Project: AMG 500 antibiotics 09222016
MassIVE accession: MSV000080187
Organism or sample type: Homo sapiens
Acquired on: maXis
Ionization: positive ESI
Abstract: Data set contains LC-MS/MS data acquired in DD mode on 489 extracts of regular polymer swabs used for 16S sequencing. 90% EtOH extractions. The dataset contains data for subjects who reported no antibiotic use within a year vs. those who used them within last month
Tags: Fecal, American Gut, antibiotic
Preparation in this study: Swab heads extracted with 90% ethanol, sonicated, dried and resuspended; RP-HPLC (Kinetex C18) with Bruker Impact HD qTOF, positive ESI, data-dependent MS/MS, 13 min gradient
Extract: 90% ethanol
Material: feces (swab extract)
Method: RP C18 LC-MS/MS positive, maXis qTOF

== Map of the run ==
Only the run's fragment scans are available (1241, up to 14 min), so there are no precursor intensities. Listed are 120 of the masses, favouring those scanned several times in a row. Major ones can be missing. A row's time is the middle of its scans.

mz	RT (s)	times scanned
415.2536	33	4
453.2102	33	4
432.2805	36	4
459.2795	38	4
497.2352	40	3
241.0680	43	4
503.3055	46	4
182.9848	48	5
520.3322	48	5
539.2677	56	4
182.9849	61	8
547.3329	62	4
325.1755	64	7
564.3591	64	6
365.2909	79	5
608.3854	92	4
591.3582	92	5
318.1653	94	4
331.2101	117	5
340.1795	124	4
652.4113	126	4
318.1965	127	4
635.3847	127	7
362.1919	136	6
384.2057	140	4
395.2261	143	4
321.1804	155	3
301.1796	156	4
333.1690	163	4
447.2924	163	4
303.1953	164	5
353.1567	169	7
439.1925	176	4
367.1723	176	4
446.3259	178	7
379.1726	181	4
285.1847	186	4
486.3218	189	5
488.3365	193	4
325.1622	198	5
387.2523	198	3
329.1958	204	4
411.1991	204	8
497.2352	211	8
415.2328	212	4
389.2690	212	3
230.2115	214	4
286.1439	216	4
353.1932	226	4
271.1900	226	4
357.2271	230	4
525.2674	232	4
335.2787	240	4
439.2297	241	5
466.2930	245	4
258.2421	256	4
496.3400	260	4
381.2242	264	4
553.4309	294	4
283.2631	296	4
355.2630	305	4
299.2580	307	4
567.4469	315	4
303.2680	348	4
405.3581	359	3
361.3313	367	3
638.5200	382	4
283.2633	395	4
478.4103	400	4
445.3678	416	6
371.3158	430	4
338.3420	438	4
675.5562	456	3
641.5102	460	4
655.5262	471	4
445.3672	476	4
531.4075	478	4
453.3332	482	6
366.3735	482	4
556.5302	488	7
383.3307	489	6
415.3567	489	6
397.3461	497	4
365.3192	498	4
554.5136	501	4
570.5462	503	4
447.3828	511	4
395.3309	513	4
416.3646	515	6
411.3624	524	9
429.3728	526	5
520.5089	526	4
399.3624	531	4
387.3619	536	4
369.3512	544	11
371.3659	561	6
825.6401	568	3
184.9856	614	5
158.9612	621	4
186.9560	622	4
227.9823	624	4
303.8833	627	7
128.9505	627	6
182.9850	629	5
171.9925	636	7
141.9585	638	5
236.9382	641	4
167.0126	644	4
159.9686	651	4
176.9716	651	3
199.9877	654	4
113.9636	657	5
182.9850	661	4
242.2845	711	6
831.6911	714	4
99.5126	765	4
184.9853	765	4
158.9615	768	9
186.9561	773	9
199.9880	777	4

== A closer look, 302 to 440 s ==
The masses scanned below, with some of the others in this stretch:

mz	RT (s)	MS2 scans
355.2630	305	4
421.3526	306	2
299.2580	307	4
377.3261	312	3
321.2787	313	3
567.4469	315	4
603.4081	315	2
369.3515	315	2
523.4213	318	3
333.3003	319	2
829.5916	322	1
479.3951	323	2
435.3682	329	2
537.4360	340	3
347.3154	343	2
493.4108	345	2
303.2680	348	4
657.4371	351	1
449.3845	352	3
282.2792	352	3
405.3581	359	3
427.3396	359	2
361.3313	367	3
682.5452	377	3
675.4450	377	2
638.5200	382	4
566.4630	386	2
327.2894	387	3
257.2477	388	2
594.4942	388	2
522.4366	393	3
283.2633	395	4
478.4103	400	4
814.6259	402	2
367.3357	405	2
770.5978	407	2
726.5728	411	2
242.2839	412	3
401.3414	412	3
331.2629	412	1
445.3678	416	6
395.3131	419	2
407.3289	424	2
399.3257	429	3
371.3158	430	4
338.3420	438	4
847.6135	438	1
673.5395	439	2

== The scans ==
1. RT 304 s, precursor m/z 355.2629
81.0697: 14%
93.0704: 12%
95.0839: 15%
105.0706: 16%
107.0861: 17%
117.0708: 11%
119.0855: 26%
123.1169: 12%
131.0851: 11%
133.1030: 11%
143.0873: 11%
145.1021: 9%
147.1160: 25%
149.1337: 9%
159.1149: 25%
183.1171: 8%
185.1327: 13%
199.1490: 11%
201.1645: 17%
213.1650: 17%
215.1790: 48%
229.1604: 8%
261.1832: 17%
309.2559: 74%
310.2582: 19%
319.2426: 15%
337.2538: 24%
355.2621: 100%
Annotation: Fragments: 337.2538 C24H33O+, 309.2559 C23H33+, 215.1790 C16H23+, 213.1650 C16H21+, 147.1160 C11H15+, 119.0855 C9H11+. The ion is C24H35O2+. Possibly formed in the source.

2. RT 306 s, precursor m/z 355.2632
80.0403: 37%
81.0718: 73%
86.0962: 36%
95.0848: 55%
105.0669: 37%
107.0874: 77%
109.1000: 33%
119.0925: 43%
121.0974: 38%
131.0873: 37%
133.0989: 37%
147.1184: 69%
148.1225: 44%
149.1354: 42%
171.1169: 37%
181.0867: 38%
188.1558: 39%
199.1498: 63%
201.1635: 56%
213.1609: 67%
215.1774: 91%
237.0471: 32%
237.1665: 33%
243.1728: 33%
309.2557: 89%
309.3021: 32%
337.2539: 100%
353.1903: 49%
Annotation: Precursor loses H2O to 337.2539. Low-mass fragments fit 171.1169 C13H15+, 95.0848 C7H11+, 86.0962 C5H12N+. No formula scored well. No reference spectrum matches.

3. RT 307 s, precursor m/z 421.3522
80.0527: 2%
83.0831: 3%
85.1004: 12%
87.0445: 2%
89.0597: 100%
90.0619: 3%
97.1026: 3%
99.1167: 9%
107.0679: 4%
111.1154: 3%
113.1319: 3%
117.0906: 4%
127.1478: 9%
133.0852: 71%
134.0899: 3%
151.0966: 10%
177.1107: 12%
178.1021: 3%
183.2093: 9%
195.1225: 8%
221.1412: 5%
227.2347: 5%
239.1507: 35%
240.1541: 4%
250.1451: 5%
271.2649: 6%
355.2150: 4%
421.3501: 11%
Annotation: Assigned product ions: 151.0966 C6H15O4+, 99.1167 C7H15+, 85.1004 C6H13+. Likely formula C23H48O6 ([M+H]+, ion C23H49O6+). Class: Organooxygen compounds.
Ranked candidates for C23H48O6 [M+H]+:
  2-[2-[2-[2-(2-tridecoxyethoxy)ethoxy]ethoxy]ethoxy]ethanol, CCCCCCCCCCCCCOCCOCCOCCOCCOCCO: 0.46
  CC(C)CC(C)CC(C)CC(C)COCCOCCOCCOCCOCCO: 0.04
  CC(C)CC(C)CCCC(C)CCOCCOCCOCCOCCOCCO: 0.03
  other: 0.47

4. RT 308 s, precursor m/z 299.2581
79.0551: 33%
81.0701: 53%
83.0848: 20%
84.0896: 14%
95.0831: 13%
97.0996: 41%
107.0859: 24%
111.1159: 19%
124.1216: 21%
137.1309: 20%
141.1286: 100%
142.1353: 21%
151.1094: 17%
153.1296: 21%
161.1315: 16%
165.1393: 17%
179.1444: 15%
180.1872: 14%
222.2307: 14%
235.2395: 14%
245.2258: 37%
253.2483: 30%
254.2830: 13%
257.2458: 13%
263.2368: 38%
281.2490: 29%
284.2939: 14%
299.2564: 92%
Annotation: Precursor loses H2O to 281.2490, 2 H2O to 263.2368, 3 H2O to 245.2258. Assigned product ions: 263.2368 C18H31O+, 245.2258 C18H29+, 81.0701 C6H9+. The ion is C18H35O3+.

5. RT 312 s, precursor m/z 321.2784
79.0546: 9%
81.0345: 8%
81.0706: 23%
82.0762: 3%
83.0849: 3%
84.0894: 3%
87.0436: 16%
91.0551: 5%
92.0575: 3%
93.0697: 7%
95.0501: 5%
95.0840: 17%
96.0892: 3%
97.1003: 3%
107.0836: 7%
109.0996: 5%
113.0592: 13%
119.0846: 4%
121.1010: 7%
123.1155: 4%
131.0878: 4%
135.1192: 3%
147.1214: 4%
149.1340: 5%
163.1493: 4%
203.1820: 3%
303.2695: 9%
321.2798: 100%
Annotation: Assigned product ions: 113.0592 C6H9O2+, 87.0436 C4H7O2+, 81.0706 C6H9+. The ion is C21H37O2+.

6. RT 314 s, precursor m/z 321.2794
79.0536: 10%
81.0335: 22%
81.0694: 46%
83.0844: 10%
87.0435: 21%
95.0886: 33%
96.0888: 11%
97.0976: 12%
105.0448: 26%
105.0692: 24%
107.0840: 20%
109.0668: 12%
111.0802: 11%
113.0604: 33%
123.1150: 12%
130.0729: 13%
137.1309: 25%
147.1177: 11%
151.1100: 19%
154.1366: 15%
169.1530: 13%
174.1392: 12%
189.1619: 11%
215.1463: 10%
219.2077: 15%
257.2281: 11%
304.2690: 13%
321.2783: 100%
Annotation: Fragments: 147.1177 C11H15+, 113.0604 C6H9O2+, 105.0692 C8H9+, 87.0435 C4H7O2+, 81.0694 C6H9+, 81.0335 C5H5O+. The ion is C21H37O2+.

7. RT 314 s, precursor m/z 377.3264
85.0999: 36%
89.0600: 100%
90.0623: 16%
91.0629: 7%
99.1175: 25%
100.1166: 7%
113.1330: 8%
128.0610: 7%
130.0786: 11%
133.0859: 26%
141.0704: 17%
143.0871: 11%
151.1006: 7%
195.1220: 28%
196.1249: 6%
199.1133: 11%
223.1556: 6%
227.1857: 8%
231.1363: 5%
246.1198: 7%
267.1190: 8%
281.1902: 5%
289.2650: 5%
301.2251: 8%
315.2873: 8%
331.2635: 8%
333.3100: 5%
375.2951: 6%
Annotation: Fragments: 195.1220 C8H19O5+, 99.1175 C7H15+. Likely formula C21H44O5 ([M+H]+, ion C21H45O5+).

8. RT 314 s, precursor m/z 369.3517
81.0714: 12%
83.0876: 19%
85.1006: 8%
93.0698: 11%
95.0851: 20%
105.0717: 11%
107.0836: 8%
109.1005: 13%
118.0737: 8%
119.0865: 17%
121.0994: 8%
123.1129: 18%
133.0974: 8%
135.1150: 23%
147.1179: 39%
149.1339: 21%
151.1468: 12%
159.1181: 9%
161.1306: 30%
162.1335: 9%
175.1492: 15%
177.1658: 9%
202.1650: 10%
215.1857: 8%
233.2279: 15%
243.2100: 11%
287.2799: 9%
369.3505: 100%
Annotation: Assigned ions: 119.0865 C9H11+, 109.1005 C8H13+, 95.0851 C7H11+, 93.0698 C7H9+. The ion is C27H45+.

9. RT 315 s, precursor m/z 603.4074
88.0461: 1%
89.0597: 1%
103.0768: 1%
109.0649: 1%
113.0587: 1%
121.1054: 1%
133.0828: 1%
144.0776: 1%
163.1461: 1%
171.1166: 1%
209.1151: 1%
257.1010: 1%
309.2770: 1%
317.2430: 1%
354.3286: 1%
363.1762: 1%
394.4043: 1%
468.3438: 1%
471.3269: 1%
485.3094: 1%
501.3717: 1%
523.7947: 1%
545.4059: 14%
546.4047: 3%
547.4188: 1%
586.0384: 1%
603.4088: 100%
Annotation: Tentatively CCCCCCCCCCCCCC(=O)OCCOCCOCCOCCOCCOCCOCCOCCO or a related isomer (C30H60O10, [M+Na]+). Another ion of the same compound would help confirm this.

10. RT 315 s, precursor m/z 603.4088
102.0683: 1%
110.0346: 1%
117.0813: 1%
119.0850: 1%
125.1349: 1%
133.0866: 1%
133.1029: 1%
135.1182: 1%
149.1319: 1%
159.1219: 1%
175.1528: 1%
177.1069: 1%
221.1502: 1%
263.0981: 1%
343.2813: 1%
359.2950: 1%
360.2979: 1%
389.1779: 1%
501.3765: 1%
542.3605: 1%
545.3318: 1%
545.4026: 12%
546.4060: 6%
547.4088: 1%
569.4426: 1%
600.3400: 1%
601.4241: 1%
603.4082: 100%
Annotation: Tentatively CCCCCCCCCCCCCC(=O)OCCOCCOCCOCCOCCOCCOCCOCCO or a related isomer (C30H60O10, [M+Na]+). Another ion of the same compound would help confirm this.

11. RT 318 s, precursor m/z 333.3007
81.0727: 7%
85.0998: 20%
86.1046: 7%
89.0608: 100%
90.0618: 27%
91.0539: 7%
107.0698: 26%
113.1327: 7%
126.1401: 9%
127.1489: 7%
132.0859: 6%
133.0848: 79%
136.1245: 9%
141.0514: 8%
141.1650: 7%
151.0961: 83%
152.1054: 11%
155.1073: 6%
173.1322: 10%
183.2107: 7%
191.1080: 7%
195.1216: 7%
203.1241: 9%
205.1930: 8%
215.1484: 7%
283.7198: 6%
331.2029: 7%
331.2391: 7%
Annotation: The ion is C19H41O4+. This scan alone may not settle the call.

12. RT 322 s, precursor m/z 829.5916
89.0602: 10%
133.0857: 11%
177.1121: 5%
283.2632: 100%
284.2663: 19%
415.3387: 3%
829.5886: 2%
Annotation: Fragments: 283.2632 C18H35O2+, 177.1121 C8H17O4+, 133.0857 C6H13O3+, 89.0602 C4H9O2+. Tentatively CCCCCCCCCCCCCCCC(=O)OCCOCCOCCOCCOCCOCCOCCOCCOCCOCCOCCOCCOCCO or a related isomer (C42H84O15, [M+H]+).

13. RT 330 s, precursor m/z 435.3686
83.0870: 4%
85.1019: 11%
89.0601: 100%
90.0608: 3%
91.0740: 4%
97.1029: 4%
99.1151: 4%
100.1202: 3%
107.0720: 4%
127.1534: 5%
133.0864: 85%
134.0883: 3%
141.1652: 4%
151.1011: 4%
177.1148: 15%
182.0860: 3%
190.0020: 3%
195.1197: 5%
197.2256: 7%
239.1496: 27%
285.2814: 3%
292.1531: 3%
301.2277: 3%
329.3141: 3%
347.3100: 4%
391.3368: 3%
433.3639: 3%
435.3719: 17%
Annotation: Likely formula C24H50O6 ([M+H]+, ion C24H51O6+). This scan alone may not settle the call.
Ranked candidates for C24H50O6 [M+H]+:
  CCCCCCCCCCCCCCOCCOCCOCCOCCOCCO: 0.42
  other: 0.58

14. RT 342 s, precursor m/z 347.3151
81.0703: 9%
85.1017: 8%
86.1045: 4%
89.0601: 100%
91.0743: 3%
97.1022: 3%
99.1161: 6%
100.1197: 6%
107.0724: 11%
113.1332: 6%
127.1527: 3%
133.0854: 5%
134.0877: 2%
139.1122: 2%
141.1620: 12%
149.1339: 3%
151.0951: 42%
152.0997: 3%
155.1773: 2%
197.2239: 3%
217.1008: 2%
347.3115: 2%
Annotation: Tentatively 2-[2-(2-tetradecoxyethoxy)ethoxy]ethanol, CCCCCCCCCCCCCCOCCOCCOCCO or a related isomer (C20H42O4, [M+H]+). Class: Organooxygen compounds. This scan alone may not settle the call.

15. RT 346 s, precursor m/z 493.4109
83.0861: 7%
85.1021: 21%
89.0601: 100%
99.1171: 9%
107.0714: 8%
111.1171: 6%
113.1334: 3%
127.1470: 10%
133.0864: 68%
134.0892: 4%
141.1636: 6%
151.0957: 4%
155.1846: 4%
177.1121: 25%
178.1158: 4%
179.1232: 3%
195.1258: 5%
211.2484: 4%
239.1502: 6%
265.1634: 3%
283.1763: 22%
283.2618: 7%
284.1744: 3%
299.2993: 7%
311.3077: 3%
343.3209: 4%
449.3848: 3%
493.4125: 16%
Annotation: Assigned ions: 283.1763 C12H27O7+, 239.1502 C10H23O6+, 141.1636 C10H21+, 99.1171 C7H15+, 85.1021 C6H13+, 83.0861 C6H11+. Tentatively CCCCCCCCCCCCCCCOCCOCCOCCOCCOCCOCCO or a related isomer (C27H56O7, [M+H]+). Class: Organooxygen compounds.

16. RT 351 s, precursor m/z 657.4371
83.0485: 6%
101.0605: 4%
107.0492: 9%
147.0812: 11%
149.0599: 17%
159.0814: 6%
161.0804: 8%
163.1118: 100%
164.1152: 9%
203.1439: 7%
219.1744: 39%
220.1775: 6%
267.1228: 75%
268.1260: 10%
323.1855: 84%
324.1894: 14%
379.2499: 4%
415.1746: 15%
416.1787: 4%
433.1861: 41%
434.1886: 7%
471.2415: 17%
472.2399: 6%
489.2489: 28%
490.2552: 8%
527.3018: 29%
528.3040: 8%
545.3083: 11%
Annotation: Assigned product ions: 527.3018 C31H43O7+, 433.1861 C23H29O8+, 323.1855 C18H27O5+, 267.1228 C14H19O5+, 219.1744 C15H23O+, 163.1118 C11H15O+. [M+H]+ of C39H60O8; best candidate, uncertain: CC(C)(C)c1cc(CCC(=O)OCC(CO)(CO)COC(=O)CCc2cc(C(C)(C)C)c(O)c(C(C)(C)C)c2)cc(C(C)(C)C)c1O. Class: Benzene and substituted derivatives.
Ranked candidates for C39H60O8 [M+H]+:
  CC(C)(C)c1cc(CCC(=O)OCC(CO)(CO)COC(=O)CCc2cc(C(C)(C)C)c(O)c(C(C)(C)C)c2)cc(C(C)(C)C)c1O: 0.62
  CC(C)(C)c1cc(CCC(=O)OCC(C)(COC(=O)CCc2cc(C(C)(C)C)c(O)c(C(C)(C)C)c2)C(O)O)cc(C(C)(C)C)c1O: 0.07
  other: 0.31

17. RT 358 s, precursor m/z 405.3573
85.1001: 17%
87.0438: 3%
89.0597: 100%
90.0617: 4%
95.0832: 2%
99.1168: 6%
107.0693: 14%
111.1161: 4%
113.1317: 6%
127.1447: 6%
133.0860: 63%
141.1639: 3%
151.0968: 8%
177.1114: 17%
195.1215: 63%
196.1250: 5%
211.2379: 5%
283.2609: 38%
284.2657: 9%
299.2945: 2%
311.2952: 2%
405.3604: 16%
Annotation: Fragments: 195.1215 C8H19O5+, 151.0968 C6H15O4+, 113.1317 C8H17+, 111.1161 C8H15+, 107.0693 C4H11O3+, 99.1168 C7H15+. Tentatively 2-[2-[2-(2-pentadecoxyethoxy)ethoxy]ethoxy]ethanol, CCCCCCCCCCCCCCCOCCOCCOCCOCCO or a related isomer (C23H48O5, [M+H]+). Class: Organooxygen compounds.

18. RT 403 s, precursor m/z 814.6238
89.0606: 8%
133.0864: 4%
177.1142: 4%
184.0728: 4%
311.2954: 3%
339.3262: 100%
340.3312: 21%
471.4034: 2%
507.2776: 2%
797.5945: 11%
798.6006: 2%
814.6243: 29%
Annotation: Precursor loses NH3 to 797.5945. Fragment formulas: 797.5945 C42H85O13+, 339.3262 C22H43O2+, 89.0606 C4H9O2+. Likely formula C42H84O13 ([M+NH4]+, ion C42H88NO13+).
Ranked candidates for C42H84O13 [M+NH4]+:
  CCCCCCCCCCCCCCCCCCCC(=O)OCCOCCOCCOCCOCCOCCOCCOCCOCCOCCOCCO (in silico): 0.19
  other: 0.81

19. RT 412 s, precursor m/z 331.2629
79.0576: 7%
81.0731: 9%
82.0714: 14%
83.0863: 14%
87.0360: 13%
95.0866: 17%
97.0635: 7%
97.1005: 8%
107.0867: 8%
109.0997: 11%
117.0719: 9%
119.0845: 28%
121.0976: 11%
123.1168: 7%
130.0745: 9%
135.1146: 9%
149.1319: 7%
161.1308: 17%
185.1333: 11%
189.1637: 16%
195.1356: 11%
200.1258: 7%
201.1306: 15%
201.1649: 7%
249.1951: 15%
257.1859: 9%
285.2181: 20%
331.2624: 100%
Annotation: Fragment formulas: 189.1637 C14H21+, 119.0845 C9H11+. The ion is C22H35O2+.

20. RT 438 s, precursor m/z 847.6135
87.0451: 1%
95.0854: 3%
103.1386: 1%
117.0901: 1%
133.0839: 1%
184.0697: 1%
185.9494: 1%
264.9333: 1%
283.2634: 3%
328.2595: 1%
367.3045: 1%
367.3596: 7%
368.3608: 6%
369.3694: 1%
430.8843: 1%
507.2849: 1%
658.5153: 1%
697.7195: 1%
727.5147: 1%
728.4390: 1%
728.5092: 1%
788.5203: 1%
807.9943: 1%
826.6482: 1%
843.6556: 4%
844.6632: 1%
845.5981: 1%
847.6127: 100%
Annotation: Low-mass fragments fit 95.0854 C7H11+. No formula scored well. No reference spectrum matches.

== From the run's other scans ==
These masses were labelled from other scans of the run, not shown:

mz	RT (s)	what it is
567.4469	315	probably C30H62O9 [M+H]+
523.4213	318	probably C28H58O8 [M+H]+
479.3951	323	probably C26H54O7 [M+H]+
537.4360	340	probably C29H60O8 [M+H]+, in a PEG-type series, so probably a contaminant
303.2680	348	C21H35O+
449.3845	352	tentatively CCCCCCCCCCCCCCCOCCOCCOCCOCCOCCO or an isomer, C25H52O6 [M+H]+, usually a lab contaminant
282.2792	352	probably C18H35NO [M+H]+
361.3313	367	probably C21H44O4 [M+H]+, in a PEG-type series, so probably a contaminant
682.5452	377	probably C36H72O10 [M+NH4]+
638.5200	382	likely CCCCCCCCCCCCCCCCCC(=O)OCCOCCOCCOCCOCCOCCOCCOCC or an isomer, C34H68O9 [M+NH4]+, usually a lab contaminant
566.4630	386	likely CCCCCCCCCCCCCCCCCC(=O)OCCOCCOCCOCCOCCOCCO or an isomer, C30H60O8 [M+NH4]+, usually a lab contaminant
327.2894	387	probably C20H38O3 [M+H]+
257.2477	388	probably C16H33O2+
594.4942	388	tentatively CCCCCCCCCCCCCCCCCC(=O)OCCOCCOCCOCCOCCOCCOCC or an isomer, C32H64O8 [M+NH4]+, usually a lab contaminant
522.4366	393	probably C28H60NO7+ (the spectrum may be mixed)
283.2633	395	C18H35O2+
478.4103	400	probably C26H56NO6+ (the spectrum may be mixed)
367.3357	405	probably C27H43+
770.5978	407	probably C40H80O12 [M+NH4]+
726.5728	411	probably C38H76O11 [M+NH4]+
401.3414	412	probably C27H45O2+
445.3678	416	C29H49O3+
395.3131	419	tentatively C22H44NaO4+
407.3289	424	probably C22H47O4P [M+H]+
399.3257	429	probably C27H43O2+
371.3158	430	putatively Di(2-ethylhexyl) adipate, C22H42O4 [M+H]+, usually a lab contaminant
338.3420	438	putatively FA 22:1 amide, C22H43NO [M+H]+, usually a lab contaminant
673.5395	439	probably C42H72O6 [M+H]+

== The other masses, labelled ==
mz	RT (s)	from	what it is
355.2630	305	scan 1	C24H35O2+
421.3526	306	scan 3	probably C23H48O6 [M+H]+, in a PEG-type series, so probably a contaminant
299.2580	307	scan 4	probably C18H35O3+
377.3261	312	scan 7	probably C21H44O5 [M+H]+, in a PEG-type series, so probably a contaminant
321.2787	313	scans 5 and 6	C21H37O2+
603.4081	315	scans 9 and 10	tentatively CCCCCCCCCCCCCC(=O)OCCOCCOCCOCCOCCOCCOCCOCCO or an isomer, C30H60O10 [M+Na]+, usually a lab contaminant
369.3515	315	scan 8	probably C27H45+
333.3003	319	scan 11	probably C19H41O4+, in a PEG-type series, so probably a contaminant
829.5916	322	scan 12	tentatively CCCCCCCCCCCCCCCC(=O)OCCOCCOCCOCCOCCOCCOCCOCCOCCOCCOCCOCCOCCO or an isomer, C42H84O15 [M+H]+, usually a lab contaminant
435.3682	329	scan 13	probably C24H50O6 [M+H]+
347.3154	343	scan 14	tentatively 2-[2-(2-tetradecoxyethoxy)ethoxy]ethanol or an isomer, C20H42O4 [M+H]+, usually a lab contaminant
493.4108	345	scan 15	tentatively CCCCCCCCCCCCCCCOCCOCCOCCOCCOCCOCCO or an isomer, C27H56O7 [M+H]+, usually a lab contaminant
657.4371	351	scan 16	tentatively CC(C)(C)c1cc(CCC(=O)OCC(CO)(CO)COC(=O)CCc2cc(C(C)(C)C)c(O)c(C(C)(C)C)c2)cc(C(C)(C)C)c1O, C39H60O8 [M+H]+, usually a lab contaminant
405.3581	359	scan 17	tentatively 2-[2-[2-(2-pentadecoxyethoxy)ethoxy]ethoxy]ethanol or an isomer, C23H48O5 [M+H]+, usually a lab contaminant
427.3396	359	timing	probably [M+Na]+ of the molecule that gives 405.3581 (C23H48O5), usually a lab contaminant
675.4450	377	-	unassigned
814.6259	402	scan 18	probably C42H84O13 [M+NH4]+
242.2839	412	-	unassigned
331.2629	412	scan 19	probably C22H35O2+
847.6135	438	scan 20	unassigned

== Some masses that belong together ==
- At 359 s, 2 masses probably come from one molecule, tentatively 2-[2-[2-(2-pentadecoxyethoxy)ethoxy]ethoxy]ethanol or an isomer (C23H48O5), usually a lab contaminant: 405.3581 [M+H]+ and 427.3396 [M+Na]+.